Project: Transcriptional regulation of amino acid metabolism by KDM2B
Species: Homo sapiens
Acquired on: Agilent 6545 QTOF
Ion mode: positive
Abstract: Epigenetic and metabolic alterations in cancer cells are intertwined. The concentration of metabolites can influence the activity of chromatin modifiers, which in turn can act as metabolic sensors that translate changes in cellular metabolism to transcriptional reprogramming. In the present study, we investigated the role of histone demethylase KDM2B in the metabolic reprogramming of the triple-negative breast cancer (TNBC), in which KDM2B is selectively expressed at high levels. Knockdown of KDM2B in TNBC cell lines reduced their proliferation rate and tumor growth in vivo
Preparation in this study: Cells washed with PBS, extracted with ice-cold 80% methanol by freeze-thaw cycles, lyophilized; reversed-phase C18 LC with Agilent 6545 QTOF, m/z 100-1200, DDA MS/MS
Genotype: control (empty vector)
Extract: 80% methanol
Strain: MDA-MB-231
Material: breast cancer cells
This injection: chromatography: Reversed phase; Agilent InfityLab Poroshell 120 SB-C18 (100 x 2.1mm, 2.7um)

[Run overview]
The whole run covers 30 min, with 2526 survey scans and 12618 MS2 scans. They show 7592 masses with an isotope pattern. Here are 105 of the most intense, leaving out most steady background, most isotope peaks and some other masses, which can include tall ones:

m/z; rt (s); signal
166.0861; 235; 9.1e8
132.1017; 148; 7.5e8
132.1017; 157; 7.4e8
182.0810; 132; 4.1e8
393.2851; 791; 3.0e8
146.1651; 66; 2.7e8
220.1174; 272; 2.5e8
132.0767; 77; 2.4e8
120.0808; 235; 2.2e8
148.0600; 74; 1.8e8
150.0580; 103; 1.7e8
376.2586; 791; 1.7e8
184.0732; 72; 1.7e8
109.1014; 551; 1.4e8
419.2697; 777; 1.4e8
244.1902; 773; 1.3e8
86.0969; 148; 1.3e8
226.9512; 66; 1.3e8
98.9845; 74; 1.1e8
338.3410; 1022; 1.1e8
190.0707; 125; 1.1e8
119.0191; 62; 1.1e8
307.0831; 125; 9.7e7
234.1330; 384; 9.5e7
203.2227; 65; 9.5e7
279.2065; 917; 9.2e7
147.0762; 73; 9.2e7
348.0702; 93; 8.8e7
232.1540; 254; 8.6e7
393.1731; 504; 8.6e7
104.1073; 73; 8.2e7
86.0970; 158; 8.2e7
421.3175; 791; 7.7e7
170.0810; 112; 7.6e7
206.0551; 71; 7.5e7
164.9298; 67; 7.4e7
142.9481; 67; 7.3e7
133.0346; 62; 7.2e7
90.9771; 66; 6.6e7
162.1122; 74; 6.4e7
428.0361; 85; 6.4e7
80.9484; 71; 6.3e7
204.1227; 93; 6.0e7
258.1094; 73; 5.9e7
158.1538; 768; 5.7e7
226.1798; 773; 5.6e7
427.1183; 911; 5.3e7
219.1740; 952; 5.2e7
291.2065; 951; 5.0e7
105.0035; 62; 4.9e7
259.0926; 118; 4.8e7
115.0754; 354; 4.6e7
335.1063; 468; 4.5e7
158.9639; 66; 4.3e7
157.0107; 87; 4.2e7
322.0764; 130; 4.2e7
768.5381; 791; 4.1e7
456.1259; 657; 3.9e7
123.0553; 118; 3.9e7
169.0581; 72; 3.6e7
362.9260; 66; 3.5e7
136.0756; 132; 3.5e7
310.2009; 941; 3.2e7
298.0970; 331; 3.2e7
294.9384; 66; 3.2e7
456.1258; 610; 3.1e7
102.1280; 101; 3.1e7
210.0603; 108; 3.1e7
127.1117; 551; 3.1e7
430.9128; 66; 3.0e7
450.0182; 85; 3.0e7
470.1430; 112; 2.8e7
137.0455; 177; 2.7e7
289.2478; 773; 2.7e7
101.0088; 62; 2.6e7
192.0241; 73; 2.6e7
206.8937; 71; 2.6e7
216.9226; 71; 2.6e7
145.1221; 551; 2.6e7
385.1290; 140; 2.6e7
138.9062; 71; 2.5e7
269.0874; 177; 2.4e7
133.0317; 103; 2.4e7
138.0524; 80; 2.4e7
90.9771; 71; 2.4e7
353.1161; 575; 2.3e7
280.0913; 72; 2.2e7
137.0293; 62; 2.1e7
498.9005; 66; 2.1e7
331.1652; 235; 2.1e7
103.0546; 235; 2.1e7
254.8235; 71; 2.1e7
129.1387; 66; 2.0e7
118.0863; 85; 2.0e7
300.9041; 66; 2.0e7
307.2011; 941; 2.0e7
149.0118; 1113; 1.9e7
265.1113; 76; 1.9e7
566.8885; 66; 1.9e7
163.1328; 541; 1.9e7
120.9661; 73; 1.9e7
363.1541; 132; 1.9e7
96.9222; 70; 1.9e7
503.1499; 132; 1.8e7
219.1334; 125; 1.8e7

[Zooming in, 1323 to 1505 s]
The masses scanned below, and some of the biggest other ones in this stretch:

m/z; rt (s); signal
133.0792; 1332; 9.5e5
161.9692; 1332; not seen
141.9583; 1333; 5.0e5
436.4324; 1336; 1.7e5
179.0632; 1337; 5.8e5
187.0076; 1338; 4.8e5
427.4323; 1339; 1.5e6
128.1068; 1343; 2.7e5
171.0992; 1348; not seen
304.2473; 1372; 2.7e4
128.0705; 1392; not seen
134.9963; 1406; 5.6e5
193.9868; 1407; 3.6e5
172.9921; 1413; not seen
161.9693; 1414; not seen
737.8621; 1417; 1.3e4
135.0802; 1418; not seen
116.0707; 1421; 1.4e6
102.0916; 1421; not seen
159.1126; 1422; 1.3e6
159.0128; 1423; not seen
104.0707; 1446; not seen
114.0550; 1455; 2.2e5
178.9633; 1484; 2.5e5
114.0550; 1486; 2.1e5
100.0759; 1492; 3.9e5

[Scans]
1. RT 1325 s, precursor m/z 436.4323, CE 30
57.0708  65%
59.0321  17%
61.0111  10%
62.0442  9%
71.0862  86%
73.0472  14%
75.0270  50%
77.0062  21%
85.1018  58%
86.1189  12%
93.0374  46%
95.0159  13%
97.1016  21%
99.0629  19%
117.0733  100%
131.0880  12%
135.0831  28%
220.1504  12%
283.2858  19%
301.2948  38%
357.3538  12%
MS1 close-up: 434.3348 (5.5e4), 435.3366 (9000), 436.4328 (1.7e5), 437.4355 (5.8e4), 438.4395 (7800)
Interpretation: Low-mass fragments fit 97.1016 C7H13+, 85.1018 C6H13+, 71.0862 C5H11+.

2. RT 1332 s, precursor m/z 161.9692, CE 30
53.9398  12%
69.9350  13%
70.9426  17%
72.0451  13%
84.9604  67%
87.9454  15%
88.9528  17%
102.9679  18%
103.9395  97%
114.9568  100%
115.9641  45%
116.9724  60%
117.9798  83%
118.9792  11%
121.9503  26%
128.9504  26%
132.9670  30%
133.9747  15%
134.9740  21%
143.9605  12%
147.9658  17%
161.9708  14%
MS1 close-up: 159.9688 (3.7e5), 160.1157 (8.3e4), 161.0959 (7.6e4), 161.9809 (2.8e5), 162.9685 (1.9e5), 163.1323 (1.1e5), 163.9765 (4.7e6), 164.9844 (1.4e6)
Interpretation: Reads as inorganic or metal-containing ion.

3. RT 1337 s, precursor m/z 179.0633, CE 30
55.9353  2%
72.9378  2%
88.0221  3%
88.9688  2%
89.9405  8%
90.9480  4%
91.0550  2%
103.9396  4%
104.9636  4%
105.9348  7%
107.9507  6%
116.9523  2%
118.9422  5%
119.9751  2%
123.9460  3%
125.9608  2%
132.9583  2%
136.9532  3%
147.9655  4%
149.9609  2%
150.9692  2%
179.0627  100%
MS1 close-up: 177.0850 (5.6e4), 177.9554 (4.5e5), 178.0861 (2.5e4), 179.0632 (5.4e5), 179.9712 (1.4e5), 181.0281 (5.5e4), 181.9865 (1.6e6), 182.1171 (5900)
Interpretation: Reads as inorganic or metal-containing ion.

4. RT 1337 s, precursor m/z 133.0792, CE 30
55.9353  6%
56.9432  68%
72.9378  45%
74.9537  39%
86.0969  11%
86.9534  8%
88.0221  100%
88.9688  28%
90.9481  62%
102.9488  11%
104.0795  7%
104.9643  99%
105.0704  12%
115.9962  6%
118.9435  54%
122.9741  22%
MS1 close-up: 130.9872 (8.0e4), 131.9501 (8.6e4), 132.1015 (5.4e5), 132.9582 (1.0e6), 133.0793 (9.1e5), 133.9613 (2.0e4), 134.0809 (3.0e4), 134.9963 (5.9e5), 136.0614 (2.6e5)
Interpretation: Tentative composition C5H13N2S+. Some main peaks are unassigned, so the spectrum may be mixed. The spectrum may be mixed.

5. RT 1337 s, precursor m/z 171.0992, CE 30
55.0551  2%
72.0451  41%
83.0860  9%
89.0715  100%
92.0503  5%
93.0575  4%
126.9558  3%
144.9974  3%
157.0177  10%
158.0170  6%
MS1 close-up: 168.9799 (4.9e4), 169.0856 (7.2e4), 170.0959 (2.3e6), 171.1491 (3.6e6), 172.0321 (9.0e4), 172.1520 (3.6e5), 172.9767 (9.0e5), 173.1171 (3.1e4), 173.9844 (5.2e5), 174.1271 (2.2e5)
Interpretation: The ion is C12H12N+. What was isolated is the M+1 isotope of that ion.

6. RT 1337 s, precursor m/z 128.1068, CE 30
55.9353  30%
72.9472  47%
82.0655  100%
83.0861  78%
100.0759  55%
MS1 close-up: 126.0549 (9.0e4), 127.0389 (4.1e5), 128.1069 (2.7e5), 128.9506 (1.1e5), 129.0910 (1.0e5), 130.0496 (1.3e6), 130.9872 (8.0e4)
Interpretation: C7H14NO+; most likely C7H13NO as [M+H]+. No structure assigned.
Peaks:
- 82.0655 C5H8N+ (C2H6O lost)
- 83.0861 C6H11+ (CH3NO lost)
- 100.0759 C5H10NO+ (C2H4 lost)

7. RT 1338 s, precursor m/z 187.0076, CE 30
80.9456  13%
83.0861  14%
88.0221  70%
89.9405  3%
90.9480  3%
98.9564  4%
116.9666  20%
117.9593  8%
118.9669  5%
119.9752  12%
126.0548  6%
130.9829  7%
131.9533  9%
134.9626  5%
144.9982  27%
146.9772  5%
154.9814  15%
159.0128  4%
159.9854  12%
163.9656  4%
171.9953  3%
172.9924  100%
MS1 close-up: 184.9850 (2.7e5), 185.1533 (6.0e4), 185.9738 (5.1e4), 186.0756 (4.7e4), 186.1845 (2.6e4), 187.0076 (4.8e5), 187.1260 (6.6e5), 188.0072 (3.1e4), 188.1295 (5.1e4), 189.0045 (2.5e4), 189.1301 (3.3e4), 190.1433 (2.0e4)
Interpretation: Unassigned. The spectrum may be mixed.

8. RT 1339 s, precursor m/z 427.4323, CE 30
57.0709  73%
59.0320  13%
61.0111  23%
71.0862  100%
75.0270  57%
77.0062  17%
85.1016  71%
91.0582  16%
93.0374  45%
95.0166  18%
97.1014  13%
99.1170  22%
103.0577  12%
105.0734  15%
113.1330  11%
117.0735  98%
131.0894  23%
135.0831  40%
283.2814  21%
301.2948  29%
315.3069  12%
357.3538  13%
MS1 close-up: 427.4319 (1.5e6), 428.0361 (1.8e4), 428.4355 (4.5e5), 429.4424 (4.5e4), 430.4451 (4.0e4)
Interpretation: Low-mass fragments fit 113.1330 C8H17+, 99.1170 C7H15+, 97.1014 C7H13+, 85.1016 C6H13+, 71.0862 C5H11+.

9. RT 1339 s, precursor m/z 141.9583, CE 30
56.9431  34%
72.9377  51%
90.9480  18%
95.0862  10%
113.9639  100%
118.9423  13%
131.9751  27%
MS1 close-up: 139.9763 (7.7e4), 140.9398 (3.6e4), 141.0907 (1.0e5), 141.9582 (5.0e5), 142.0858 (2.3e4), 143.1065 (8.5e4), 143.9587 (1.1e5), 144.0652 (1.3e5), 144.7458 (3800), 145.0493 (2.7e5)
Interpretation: Reads as inorganic or metal-containing ion.

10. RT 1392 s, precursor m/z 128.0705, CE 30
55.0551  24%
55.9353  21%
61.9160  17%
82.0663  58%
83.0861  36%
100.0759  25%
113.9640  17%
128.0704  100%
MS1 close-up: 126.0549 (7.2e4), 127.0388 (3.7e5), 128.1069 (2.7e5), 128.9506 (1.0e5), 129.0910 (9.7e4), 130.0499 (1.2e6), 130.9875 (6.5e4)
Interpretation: C6H10NO2+; most likely C6H9NO2 as [M+H]+. No structure assigned.
Chance of each structure for C6H9NO2 [M+H]+:
- 4-Methylene-proline, C=C1CNC(C(=O)O)C1 14%
- 3-azabicyclo[3.1.0]hexane-2-carboxylic acid, O=C(O)C1NCC2CC21 5%
- 2-hydroxy-5-methyl-2,3-dihydropyrrole-1-carbaldehyde, CC1=CCC(O)N1C=O 5%
- other 76%
Peaks:
- 55.0551 C4H7+ (C2H3NO2 lost)
- 82.0663 C5H8N+ (CH2O2 lost)
- 100.0759 C5H10NO+ (CO lost)
- 128.0704 precursor

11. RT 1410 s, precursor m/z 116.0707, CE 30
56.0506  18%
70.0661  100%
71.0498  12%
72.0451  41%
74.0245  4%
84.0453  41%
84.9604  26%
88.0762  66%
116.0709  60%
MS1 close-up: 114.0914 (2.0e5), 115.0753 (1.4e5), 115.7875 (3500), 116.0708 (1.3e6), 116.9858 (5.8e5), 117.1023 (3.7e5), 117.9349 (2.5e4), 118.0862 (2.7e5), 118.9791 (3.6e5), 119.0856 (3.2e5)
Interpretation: C5H10NO2+; most likely C5H9NO2 as [M+H]+. No structure assigned.
Peaks:
- 56.0506 C3H6N+ (C2H4O2 lost)
- 70.0661 C4H8N+ (CH2O2 lost)
- 71.0498 C4H7O+ (CH3NO lost)
- 72.0451 C3H6NO+ (C2H4O lost)
- 84.0453 C4H6NO+ (CH4O lost)
- 88.0762 C4H10NO+ (CO lost)
- 116.0709 precursor

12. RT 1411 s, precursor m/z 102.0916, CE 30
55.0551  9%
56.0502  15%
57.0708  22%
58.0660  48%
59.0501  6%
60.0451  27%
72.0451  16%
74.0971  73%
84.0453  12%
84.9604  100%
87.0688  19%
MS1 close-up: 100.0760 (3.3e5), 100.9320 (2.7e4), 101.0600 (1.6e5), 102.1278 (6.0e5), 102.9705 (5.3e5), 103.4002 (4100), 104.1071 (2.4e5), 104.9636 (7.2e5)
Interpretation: Tentative composition C5H12NO+.
Peaks:
- 55.0551 C4H7+ (CH5NO lost)
- 56.0502 C3H6N+ (C2H6O lost)
- 57.0708 C4H9+ (CH3NO lost)
- 58.0660 C3H8N+ (C2H4O lost)
- 59.0501 C3H7O+ (C2H5N lost)
- 60.0451 C2H6NO+ (C3H6 lost)
- 72.0451 C3H6NO+ (C2H6 lost)
- 74.0971 C4H12N+ (CO lost)

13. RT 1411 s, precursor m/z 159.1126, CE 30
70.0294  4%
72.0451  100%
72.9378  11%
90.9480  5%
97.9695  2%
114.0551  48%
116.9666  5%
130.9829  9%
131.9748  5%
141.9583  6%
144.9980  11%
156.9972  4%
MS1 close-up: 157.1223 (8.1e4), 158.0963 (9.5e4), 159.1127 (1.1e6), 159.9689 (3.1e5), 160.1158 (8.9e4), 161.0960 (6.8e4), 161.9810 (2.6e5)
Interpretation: Tentatively N,N-dimethylmorpholine-4-carboxamide, CN(C)C(=O)N1CCOCC1 or a related isomer (C7H14N2O2, [M+H]+).
Chance of each structure for C7H14N2O2 [M+H]+:
- N,N-dimethylmorpholine-4-carboxamide, CN(C)C(=O)N1CCOCC1 48%
- other 52%
Peaks:
- 72.0451 C3H6NO+ (C4H9NO lost)
- 114.0551 C5H8NO2+ (C2H7N lost)

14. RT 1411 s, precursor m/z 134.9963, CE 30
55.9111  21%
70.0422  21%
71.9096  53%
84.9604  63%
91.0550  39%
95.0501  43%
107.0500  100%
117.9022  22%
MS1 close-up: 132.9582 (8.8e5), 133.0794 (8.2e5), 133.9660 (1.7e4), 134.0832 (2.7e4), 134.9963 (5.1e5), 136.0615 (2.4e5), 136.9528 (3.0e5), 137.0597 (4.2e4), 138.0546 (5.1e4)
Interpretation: No annotation.

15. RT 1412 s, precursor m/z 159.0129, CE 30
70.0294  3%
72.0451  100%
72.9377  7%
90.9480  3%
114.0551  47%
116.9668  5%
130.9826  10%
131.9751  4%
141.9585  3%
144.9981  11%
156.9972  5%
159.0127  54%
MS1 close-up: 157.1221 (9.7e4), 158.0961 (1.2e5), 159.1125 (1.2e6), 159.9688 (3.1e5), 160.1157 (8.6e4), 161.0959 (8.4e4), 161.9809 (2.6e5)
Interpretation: Reads as inorganic or metal-containing ion. This scan alone may not settle the call.

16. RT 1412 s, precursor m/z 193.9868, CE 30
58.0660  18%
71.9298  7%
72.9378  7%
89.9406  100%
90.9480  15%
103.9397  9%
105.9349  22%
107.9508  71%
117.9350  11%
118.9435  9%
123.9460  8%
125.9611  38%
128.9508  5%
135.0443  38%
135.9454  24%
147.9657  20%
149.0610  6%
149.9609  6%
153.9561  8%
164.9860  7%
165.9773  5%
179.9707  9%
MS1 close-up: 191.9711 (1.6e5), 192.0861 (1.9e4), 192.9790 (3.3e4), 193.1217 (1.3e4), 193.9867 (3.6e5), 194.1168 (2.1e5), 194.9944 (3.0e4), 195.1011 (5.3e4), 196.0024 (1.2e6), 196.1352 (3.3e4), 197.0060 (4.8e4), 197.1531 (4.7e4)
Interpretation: Reads as inorganic or metal-containing ion.

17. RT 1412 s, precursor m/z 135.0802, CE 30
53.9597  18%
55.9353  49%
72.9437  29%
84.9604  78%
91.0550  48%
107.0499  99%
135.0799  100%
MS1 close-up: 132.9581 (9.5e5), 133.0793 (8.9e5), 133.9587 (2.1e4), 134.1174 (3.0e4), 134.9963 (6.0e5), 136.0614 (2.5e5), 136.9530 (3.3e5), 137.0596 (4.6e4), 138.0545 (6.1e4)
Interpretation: The ion is C9H11O+.

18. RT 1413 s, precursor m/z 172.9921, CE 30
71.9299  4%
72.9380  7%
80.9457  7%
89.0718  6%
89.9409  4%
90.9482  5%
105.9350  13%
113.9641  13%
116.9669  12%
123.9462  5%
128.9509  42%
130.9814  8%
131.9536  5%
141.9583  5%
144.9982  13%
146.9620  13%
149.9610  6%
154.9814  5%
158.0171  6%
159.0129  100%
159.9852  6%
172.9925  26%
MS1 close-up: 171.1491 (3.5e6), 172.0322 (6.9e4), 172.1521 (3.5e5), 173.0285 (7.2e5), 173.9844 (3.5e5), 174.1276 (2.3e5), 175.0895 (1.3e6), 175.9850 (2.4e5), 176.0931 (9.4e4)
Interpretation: Reads as inorganic or metal-containing ion.

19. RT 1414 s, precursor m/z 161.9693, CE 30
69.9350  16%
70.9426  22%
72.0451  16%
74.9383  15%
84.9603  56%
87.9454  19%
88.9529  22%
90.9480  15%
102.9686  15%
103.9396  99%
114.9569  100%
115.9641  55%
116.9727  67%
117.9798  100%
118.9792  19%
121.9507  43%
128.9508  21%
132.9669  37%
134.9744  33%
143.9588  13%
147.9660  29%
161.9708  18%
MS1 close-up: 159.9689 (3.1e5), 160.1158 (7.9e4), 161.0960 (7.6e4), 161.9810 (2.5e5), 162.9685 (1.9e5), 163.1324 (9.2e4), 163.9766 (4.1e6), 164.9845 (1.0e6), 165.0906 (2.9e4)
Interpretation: Reads as inorganic or metal-containing ion.

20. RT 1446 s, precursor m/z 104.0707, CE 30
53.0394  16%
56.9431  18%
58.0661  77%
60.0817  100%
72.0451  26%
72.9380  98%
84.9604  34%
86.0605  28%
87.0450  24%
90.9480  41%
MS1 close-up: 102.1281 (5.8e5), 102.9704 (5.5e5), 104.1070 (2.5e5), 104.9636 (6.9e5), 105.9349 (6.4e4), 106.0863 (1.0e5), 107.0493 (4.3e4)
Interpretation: C4H10NO2+; most likely C4H9NO2 as [M+H]+. No structure assigned.
Peaks:
- 58.0661 C3H8N+ (CH2O2 lost)
- 60.0817 C3H10N+ (CO2 lost)
- 72.0451 C3H6NO+ (CH4O lost)
- 86.0605 C4H8NO+ (H2O lost)
- 87.0450 C4H7O2+ (NH3 lost)

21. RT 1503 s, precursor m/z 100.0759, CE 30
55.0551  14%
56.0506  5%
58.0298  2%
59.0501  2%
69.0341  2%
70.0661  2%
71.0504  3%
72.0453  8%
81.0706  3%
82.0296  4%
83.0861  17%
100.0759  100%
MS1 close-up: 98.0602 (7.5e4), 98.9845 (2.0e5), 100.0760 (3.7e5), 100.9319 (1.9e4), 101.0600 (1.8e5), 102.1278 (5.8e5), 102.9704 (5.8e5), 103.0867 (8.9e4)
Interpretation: Tentative composition C5H10NO+.
Peaks:
- 55.0551 C4H7+ (CH3NO lost)
- 56.0506 C3H6N+ (C2H4O lost)
- 58.0298 C2H4NO+ (C3H6 lost)
- 59.0501 C3H7O+ (C2H3N lost)
- 69.0341 C4H5O+ (CH5N lost)
- 70.0661 C4H8N+ (CH2O lost)
- 72.0453 C3H6NO+ (C2H4 lost)
- 100.0759 precursor

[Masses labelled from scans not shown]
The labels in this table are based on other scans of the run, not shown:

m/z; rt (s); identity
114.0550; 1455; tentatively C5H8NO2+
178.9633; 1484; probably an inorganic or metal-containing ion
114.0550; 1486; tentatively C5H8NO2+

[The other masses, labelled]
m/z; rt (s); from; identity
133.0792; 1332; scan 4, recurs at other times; tentatively C5H13N2S+ (the spectrum may be mixed) (perhaps background, or a peak's tail)
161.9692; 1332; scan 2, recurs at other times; probably an inorganic or metal-containing ion (not in the survey scan, so doubtful) (perhaps background, or a peak's tail)
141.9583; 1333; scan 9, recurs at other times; probably an inorganic or metal-containing ion (perhaps background, or a peak's tail)
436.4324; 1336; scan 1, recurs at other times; no label (perhaps background, or a peak's tail)
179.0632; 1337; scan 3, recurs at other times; probably an inorganic or metal-containing ion (perhaps background, or a peak's tail)
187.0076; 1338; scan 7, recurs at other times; no label (perhaps background, or a peak's tail)
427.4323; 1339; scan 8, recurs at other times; no label (perhaps background, or a peak's tail)
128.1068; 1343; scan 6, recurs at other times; probably C7H13NO [M+H]+ (perhaps background, or a peak's tail)
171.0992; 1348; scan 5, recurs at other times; perhaps an isotope peak of C12H12N+ (not in the survey scan, so doubtful) (perhaps background, or a peak's tail)
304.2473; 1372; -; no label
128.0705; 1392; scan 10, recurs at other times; probably C6H9NO2 [M+H]+ (not in the survey scan, so doubtful) (perhaps background, or a peak's tail)
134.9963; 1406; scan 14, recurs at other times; no label (perhaps background, or a peak's tail)
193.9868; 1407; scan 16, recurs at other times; probably an inorganic or metal-containing ion (perhaps background, or a peak's tail)
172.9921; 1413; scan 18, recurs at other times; probably an inorganic or metal-containing ion (not in the survey scan, so doubtful) (perhaps background, or a peak's tail)
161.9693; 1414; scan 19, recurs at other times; probably an inorganic or metal-containing ion (not in the survey scan, so doubtful) (perhaps background, or a peak's tail)
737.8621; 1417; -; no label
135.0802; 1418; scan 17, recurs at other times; probably C9H11O+ (not in the survey scan, so doubtful) (perhaps background, or a peak's tail)
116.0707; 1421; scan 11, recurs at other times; probably C5H9NO2 [M+H]+ (perhaps background, or a peak's tail)
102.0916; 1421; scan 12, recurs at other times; tentatively C5H12NO+ (not in the survey scan, so doubtful) (perhaps background, or a peak's tail)
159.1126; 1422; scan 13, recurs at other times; tentatively N,N-dimethylmorpholine-4-carboxamide or an isomer, C7H14N2O2 [M+H]+ (perhaps background, or a peak's tail)
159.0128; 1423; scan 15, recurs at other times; probably an inorganic or metal-containing ion (not in the survey scan, so doubtful) (perhaps background, or a peak's tail)
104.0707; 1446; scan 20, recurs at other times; probably C4H9NO2 [M+H]+ (not in the survey scan, so doubtful) (perhaps background, or a peak's tail)
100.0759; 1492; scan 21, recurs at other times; tentatively C5H10NO+ (perhaps background, or a peak's tail)